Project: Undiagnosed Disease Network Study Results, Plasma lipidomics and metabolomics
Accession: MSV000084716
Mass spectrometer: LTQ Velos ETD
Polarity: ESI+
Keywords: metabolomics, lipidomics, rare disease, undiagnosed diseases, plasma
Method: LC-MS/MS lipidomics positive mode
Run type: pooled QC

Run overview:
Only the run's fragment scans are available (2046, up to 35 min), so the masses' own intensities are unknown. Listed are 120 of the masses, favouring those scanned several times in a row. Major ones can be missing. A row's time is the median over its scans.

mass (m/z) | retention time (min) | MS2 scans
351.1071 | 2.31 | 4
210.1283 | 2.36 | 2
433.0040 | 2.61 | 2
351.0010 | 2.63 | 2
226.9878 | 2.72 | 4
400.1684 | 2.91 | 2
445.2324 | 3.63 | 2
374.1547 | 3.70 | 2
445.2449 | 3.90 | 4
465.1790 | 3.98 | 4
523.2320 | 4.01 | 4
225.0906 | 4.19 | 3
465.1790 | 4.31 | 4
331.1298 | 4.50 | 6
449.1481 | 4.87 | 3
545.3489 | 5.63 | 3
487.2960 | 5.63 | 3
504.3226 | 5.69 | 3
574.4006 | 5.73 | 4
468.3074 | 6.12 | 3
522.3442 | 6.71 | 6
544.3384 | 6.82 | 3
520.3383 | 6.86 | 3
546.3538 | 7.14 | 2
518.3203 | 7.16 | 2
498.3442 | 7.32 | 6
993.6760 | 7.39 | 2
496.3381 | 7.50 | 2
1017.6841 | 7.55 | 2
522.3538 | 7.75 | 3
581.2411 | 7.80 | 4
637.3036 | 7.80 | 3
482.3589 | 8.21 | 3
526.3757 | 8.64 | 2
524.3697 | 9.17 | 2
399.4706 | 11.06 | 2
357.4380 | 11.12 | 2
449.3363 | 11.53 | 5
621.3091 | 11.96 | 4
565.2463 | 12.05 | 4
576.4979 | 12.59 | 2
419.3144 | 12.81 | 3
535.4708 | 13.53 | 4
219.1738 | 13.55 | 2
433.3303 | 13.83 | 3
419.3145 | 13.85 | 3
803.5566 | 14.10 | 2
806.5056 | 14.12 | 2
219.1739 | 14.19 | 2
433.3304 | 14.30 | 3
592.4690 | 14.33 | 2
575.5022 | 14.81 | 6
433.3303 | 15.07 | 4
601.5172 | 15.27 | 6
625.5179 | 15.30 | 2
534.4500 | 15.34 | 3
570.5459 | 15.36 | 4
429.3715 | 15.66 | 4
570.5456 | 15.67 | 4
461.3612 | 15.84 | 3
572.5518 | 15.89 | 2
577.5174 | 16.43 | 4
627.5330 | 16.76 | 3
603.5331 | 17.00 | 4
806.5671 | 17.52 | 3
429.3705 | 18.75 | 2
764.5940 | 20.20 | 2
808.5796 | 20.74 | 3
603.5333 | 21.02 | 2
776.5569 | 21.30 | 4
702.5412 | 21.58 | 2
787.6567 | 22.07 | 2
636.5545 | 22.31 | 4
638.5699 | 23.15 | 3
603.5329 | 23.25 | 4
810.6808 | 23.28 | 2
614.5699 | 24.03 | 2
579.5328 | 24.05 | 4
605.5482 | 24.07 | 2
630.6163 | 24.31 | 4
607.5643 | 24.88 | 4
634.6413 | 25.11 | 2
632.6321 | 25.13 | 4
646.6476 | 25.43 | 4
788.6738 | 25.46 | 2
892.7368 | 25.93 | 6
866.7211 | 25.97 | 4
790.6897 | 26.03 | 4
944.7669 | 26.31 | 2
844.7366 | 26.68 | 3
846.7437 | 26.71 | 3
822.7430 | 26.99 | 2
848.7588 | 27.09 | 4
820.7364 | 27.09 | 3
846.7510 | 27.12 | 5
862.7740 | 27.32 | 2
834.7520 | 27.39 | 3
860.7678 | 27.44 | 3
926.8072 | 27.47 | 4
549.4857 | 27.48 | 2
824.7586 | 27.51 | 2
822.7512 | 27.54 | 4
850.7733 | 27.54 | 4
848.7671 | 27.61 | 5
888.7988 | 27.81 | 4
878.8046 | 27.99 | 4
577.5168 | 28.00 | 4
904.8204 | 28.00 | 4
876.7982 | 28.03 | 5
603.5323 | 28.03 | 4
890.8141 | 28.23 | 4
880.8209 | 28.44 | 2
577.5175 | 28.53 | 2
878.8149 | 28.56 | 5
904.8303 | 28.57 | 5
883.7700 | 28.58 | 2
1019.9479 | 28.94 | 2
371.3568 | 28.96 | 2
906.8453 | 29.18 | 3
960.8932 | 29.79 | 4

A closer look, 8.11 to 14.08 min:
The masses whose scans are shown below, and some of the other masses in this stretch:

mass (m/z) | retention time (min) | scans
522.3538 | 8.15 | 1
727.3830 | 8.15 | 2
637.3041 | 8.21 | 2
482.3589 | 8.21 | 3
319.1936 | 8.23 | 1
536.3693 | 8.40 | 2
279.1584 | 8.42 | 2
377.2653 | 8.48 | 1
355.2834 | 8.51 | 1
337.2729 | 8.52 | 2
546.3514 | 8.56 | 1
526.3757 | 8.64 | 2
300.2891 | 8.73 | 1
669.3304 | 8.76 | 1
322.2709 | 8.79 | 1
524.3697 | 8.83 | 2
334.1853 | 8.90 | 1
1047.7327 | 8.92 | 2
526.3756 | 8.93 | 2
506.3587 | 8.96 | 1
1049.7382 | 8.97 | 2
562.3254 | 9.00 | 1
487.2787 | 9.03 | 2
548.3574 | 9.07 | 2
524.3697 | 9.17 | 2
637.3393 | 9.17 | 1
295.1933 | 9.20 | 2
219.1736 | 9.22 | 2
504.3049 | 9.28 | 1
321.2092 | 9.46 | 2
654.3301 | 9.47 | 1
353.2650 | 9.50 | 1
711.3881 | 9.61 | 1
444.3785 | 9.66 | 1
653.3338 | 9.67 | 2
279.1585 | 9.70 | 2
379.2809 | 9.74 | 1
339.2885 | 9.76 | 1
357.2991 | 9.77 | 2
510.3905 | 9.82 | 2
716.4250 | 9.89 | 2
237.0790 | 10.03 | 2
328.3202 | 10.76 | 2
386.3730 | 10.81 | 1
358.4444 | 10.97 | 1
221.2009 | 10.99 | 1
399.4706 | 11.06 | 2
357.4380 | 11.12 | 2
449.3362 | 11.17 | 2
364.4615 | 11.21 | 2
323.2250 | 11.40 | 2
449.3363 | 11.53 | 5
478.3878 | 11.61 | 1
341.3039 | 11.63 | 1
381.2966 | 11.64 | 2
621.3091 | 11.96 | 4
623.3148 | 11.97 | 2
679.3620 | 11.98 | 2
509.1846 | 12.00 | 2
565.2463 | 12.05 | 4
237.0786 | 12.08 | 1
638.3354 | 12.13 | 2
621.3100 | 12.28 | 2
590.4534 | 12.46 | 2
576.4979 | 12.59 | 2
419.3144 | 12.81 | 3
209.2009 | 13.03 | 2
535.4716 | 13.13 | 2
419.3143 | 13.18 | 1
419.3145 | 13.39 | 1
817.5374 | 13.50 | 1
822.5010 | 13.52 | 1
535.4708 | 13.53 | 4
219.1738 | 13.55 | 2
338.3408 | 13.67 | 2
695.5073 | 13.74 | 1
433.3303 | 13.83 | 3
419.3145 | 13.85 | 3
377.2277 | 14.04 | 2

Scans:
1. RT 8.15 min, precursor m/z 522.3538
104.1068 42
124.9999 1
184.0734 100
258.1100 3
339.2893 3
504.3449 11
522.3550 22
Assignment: Lipid: LPC 18:1 (C26H52NO7P, [M+H]+).
Peak assignments: 104.1068: C5H14NO+; 184.0734: C5H15NO4P+; 504.3449: C26H51NO6P+ (loss of H2O); 522.3550: C26H53NO7P+ precursor

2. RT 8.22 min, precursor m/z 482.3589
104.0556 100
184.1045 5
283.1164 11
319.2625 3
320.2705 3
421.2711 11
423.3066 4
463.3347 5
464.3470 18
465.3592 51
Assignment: The ion is C24H53NO6P+. This scan alone may not settle the call. Much of the strong signal is not assigned to this ion.

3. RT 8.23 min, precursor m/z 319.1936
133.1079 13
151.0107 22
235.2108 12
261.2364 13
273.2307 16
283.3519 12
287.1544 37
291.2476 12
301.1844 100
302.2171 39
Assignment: Tentative composition C15H28NO6+. What was isolated is the M+1 isotope of that ion.

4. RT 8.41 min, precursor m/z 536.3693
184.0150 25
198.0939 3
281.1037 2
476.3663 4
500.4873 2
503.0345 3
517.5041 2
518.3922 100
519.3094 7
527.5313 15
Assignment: The ion is C27H55NO7P+. This scan alone may not settle the call. Much of the strong signal is not assigned to this ion.

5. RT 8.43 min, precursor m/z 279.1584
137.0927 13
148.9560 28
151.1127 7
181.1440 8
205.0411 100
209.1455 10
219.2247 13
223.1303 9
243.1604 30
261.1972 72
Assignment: The ion is C16H23O4+. This scan alone may not settle the call. Much of the strong signal is not assigned to this ion.

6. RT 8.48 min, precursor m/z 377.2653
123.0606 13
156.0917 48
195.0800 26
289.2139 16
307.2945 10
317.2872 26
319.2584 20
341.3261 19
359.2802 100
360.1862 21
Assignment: Tentative composition C21H38NaO4+. This ion alone may not settle the call.

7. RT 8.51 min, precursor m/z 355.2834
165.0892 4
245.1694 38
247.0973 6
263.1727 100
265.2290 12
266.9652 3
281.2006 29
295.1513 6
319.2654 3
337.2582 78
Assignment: Tentative composition C21H39O4+. Much of the strong signal is not assigned to this ion.

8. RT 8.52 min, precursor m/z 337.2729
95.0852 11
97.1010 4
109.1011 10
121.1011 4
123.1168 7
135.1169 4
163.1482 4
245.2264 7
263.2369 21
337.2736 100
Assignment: A weak lead: MG 18:2, C21H38O4, [M+H-H2O]+. Estimated probability 0.65.
Peak assignments: 95.0852: C7H11+; 97.1010: C7H13+; 109.1011: C8H13+; 121.1011: C9H13+; 123.1168: C9H15+; 135.1169: C10H15+; 163.1482: C12H19+; 245.2264: C18H29+ (loss of C3H8O3); 263.2369: C18H31O+ (loss of C3H6O2); 337.2736: C21H37O3+ precursor

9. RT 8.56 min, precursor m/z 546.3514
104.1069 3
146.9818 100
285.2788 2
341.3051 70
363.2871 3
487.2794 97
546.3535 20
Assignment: Likely the lipid LPC 18:0 (C26H54NO7P, [M+Na]+). Estimated probability 0.74.
Peak assignments: 146.9818: C2H5NaO4P+; 341.3051: C21H41O3+; 487.2794: C23H45NaO7P+ (loss of C3H9N); 546.3535: C26H54NNaO7P+ precursor

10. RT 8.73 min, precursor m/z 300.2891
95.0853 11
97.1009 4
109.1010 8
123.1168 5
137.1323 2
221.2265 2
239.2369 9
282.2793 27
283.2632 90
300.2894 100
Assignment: Likely Palmitoylethanolamide, CCCCCCCCCCCCCCCC(=O)NCCO or a close isomer (C18H37NO2, [M+H]+). Estimated probability 0.75. Likely class: Organonitrogen compounds.
Peak assignments: 95.0853: C7H11+; 109.1010: C8H13+; 123.1168: C9H15+; 239.2369: C16H31O+ (loss of C2H7NO); 282.2793: C18H36NO+ (loss of H2O); 283.2632: C18H35O2+ (loss of NH3); 300.2894: C18H38NO2+ precursor

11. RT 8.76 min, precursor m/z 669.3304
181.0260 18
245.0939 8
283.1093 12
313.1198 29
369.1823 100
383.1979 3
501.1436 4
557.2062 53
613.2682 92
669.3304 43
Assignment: Mass differences fit C4H8 to 613.2682. Ranked ion formulas (unconfirmed): C34H55O9P2+, score 0.09. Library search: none.

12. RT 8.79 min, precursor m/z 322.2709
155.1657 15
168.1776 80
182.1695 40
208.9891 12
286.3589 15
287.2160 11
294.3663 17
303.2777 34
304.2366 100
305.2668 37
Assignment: Elutes with scan 10, and the two masses fit one molecule, C18H37NO2, as [M+H]+ there and [M+Na]+ here. The ion is then C18H37NNaO2+.

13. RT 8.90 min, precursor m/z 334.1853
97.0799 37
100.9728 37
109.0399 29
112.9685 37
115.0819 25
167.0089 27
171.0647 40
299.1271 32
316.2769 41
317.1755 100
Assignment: Fragments with one fitting formula: 109.0399 C5H5N2O+. Formula: undetermined. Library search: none.

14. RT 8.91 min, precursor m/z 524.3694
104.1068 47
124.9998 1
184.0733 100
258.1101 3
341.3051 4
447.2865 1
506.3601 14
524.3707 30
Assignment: Fragments are those of a lysophosphatidylcholine. Mass fits LPC 18:0, C26H54NO7P, as [M+H]+.
Peak assignments: 104.1068: C5H14NO+; 184.0733: C5H15NO4P+; 506.3601: C26H53NO6P+ (loss of H2O); 524.3707: C26H55NO7P+ precursor

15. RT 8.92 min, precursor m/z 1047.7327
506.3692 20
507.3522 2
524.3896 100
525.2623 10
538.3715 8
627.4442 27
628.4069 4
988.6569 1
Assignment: The ion is C52H109N2O14P2+. This scan alone may not settle the call. Much of the strong signal is not assigned to this ion.

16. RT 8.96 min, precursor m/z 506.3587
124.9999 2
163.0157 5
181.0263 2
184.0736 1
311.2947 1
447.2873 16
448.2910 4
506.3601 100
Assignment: Lipid LPC O-18:2 (C26H52NO6P, [M+H]+), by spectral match.
Peak assignments: 124.9999: C2H6O4P+; 163.0157: C5H8O4P+; 181.0263: C5H10O5P+; 184.0736: C5H15NO4P+; 447.2873: C23H44O6P+ (loss of C3H9N); 506.3601: C26H53NO6P+ precursor

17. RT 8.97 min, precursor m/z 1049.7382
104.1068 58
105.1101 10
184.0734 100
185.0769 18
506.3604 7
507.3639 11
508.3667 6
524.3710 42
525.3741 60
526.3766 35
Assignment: The ion is C52H109N2O14P2+. What was isolated is the M+2 isotope of that ion. Estimated probability 0.91.

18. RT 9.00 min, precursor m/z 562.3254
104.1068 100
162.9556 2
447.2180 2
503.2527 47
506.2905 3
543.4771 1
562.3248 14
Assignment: A weak lead: LPC 18:0, C26H54NO7P, [M+K]+. Estimated probability 0.69.
Peak assignments: 104.1068: C5H14NO+; 503.2527: C23H45KO7P+ (loss of C3H9N); 562.3248: C26H54KNO7P+ precursor

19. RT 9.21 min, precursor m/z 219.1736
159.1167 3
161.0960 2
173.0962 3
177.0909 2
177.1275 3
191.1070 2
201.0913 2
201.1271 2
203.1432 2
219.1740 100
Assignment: The ion is C15H23O+. Estimated probability 0.98.
Peak assignments: 159.1167: C12H15+ (loss of C3H8O); 161.0960: C11H13O+ (loss of C4H10); 177.1275: C12H17O+ (loss of C3H6); 203.1432: C14H19O+ (loss of CH4); 219.1740: C15H23O+ precursor

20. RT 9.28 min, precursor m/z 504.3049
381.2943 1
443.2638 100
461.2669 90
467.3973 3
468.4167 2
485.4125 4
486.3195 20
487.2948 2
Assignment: The ion is C23H48NNaO7P+. This scan alone may not settle the call. Much of the strong signal is not assigned to this ion.

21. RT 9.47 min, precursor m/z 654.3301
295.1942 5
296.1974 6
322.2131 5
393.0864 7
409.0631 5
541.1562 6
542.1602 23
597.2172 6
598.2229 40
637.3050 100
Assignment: Tentative composition C33H54NO8P2+. This spectrum alone may not be enough to confirm it. Estimated probability 0.69.
Peak assignments: 296.1974: C13H31NO4P+; 322.2131: C15H33NO4P+; 393.0864: C15H23O8P2+; 637.3050: C33H51O8P2+ (loss of NH3)
Ranked candidates for C33H50O8P2 [M+NH4]+: 34% CC(C)(C)c1ccc(OP2(=O)OCC3(CO2)COP(=O)(Oc2ccc(C(C)(C)C)cc2C(C)(C)C)OC3)c(C(C)(C)C)c1; 66% something else

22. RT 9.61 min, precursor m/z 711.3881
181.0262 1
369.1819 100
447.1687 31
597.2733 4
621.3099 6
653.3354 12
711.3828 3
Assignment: Formula: undetermined. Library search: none.

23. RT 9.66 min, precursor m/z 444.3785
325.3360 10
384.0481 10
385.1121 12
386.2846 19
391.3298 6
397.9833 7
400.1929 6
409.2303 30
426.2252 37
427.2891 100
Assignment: Likely siloxane background ion. This scan alone may not settle the call. Estimated probability 0.93.

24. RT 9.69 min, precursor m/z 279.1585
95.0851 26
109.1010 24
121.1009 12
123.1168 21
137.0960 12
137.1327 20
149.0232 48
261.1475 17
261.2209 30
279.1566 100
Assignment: Ion C16H23O4+, likely [M+H]+ of C16H22O4; structure open. Estimated probability 0.93.
Peak assignments: 95.0851: C7H11+; 109.1010: C8H13+; 121.1009: C9H13+; 123.1168: C9H15+; 137.0960: C9H13O+; 137.1327: C10H17+; 149.0232: C8H5O3+; 261.1475: C16H21O3+ (loss of H2O); 279.1566: C16H23O4+ precursor

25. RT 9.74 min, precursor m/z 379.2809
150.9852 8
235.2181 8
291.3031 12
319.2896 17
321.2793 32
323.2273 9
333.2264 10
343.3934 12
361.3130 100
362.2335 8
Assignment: Tentative composition C21H40NaO4+. Much of the strong signal is not assigned to this ion.

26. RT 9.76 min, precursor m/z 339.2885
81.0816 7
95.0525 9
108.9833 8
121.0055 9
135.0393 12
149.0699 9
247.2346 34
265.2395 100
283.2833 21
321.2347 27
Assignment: Tentative composition C21H39O3+. This scan alone may not settle the call. Much of the strong signal is not assigned to this ion.

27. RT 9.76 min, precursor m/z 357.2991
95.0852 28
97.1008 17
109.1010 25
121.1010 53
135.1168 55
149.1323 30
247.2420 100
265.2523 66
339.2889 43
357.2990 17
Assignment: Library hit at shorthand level: MG 18:1 | C21H40O4 | [M+H]+.
Peak assignments: 95.0852: C7H11+; 97.1008: C7H13+; 109.1010: C8H13+; 121.1010: C9H13+; 135.1168: C10H15+; 149.1323: C11H17+; 247.2420: C18H31+; 265.2523: C18H33O+ (loss of C3H8O3); 339.2889: C21H39O3+ (loss of H2O); 357.2990: C21H41O4+ precursor

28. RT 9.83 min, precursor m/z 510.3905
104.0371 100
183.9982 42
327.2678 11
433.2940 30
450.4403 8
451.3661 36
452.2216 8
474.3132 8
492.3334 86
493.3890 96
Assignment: Tentative composition C26H57NO6P+.

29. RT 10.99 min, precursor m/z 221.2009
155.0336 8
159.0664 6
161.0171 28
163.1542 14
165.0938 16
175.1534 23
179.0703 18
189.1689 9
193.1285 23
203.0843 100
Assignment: Formula: undetermined. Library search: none.

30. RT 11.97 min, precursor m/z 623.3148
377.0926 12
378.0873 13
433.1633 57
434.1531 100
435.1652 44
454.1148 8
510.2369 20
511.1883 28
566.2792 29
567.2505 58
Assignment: Tentative composition C33H51O7P2+. What was isolated is the M+2 isotope of that ion.

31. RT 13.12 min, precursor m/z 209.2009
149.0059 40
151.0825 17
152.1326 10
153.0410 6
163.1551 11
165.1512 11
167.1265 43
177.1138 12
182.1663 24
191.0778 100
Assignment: Formula: undetermined. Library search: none.

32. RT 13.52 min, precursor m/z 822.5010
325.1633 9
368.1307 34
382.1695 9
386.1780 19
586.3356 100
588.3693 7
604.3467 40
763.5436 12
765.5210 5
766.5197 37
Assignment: Ion C48H69N3NaO7+, likely [M+Na]+ of C48H69N3O7; structure open. This scan alone may not settle the call. Estimated probability 0.83.
Peak assignments: 368.1307: C27H16N2+•; 386.1780: C28H22N2+•; 586.3356: C34H47N2NaO5+•; 588.3693: C37H50NO5+; 604.3467: C34H49N2NaO6+•
Ranked candidates for C48H69N3O7 [M+Na]+: 5% CC(C)(C)c1cc(Cn2c(=O)n(Cc3cc(C(C)(C)C)c(O)c(C(C)(C)C)c3)c(=O)n(Cc3cc(C(C)(C)C)c(O)c(C(C)(C)CO)c3)c2=O)cc(C(C)(C)C)c1O (in silico); 3% CC(C)(C)c1cc(Cn2c(=O)n(Cc3cc(C(C)(C)C)c(O)c(C(C)(C)C)c3)c(=O)n(C(O)c3cc(C(C)(C)C)c(O)c(C(C)(C)C)c3)c2=O)cc(C(C)(C)C)c1O (in silico); 3% CC(C)(C)c1cc(Cn2c(=O)n(Cc3cc(C(C)(C)C)c(O)c(C(C)(C)C)c3)c(=O)n(Cc3cc(C(C)(C)C)c(O)c(C(C)(C)C)c3O)c2=O)cc(C(C)(C)C)c1O (in silico); 89% something else

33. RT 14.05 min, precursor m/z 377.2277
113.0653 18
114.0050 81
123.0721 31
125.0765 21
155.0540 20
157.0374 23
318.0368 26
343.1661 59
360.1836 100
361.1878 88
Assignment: Formula: undetermined. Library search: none.

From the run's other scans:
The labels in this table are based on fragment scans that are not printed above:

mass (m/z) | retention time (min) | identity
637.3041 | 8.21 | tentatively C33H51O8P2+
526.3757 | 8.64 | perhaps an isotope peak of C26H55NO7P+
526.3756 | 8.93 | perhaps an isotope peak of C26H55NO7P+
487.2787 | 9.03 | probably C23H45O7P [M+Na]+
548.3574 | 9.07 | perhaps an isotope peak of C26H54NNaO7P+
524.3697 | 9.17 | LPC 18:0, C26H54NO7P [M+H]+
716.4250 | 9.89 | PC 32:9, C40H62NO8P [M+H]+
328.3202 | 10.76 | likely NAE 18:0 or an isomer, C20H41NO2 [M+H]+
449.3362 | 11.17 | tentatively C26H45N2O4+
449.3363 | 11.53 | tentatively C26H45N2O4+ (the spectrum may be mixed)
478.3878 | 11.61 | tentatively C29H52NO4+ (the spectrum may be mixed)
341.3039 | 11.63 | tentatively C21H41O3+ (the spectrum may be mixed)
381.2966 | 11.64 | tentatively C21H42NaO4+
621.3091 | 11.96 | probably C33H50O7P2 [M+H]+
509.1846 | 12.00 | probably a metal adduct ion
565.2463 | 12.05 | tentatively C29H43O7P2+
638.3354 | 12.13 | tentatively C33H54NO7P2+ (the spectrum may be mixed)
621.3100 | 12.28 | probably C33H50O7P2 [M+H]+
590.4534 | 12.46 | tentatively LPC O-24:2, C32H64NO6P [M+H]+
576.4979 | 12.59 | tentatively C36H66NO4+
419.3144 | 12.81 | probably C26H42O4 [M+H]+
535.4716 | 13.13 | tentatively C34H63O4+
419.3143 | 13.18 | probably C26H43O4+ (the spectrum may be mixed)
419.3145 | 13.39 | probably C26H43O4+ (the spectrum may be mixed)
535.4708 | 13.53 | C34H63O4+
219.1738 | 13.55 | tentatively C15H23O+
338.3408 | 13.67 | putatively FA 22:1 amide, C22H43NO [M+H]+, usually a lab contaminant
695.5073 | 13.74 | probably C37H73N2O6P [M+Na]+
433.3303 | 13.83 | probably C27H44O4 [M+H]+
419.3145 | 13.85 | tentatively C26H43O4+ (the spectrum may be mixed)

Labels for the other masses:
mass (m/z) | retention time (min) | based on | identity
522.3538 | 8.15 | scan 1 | LPC 18:1, C26H52NO7P [M+H]+
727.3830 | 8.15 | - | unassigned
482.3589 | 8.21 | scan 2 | probably C24H53NO6P+ (the spectrum may be mixed)
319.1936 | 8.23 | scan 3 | perhaps an isotope peak of C15H28NO6+
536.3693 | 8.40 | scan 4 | probably C27H55NO7P+ (the spectrum may be mixed)
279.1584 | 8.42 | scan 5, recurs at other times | probably C16H23O4+ (the spectrum may be mixed) (perhaps background, or a peak's tail)
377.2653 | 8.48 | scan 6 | tentatively C21H38NaO4+
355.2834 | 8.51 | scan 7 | tentatively C21H39O4+ (the spectrum may be mixed)
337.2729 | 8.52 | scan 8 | tentatively MG 18:2, C21H38O4 [M+H-H2O]+
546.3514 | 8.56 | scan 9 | likely LPC 18:0, C26H54NO7P [M+Na]+
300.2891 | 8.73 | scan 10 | likely Palmitoylethanolamide or an isomer, C18H37NO2 [M+H]+
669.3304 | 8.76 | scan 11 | unassigned
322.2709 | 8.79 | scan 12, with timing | probably [M+Na]+ of the molecule that gives 300.2891 (likely Palmitoylethanolamide or an isomer)
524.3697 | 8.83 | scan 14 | LPC 18:0, C26H54NO7P [M+H]+
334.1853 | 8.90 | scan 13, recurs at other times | unassigned (perhaps background, or a peak's tail)
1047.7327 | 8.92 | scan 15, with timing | probably [2M+H]+ of the molecule that gives 562.3254 (tentatively LPC 18:0)
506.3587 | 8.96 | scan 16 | putatively LPC O-18:2, C26H52NO6P [M+H]+
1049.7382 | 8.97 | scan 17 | perhaps an isotope peak of C52H109N2O14P2+
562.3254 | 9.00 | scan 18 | tentatively LPC 18:0, C26H54NO7P [M+K]+
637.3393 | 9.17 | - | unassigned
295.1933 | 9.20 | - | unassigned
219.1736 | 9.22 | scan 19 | C15H23O+
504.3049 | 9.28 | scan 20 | probably C23H48NNaO7P+ (the spectrum may be mixed)
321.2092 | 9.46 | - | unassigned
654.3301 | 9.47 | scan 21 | tentatively C33H54NO8P2+
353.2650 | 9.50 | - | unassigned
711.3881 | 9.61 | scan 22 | unassigned
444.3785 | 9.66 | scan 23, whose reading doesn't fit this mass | unassigned
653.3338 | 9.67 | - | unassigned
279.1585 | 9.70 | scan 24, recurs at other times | probably C16H22O4 [M+H]+ (perhaps background, or a peak's tail)
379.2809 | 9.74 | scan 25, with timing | probably [M+Na]+ of the molecule that gives 357.2991 (putatively MG 18:1)
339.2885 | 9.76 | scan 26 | tentatively C21H39O3+ (the spectrum may be mixed)
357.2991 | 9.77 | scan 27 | putatively MG 18:1, C21H40O4 [M+H]+
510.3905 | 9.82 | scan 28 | tentatively C26H57NO6P+
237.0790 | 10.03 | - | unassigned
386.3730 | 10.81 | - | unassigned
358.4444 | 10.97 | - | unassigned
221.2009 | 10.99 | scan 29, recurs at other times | unassigned (perhaps background, or a peak's tail)
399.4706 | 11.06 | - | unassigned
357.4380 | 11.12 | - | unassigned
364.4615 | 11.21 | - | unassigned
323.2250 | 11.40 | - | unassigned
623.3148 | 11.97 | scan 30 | perhaps an isotope peak of C33H51O7P2+
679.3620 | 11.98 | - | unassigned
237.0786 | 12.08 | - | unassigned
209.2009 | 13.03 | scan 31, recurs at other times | unassigned (perhaps background, or a peak's tail)
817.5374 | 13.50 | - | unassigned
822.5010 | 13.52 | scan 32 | probably C48H69N3O7 [M+Na]+
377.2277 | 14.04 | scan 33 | unassigned

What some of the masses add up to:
- At 8.73 min, 2 masses probably come from one molecule, likely Palmitoylethanolamide or an isomer (C18H37NO2): 300.2891 [M+H]+ and 322.2709 [M+Na]+.
- At 9.00 min, 2 masses probably come from one molecule, tentatively LPC 18:0 (C26H54NO7P): 562.3254 [M+K]+ and 1047.7327 [2M+H]+.
- At 9.77 min, 2 masses probably come from one molecule, putatively MG 18:1 (C21H40O4): 357.2991 [M+H]+ and 379.2809 [M+Na]+.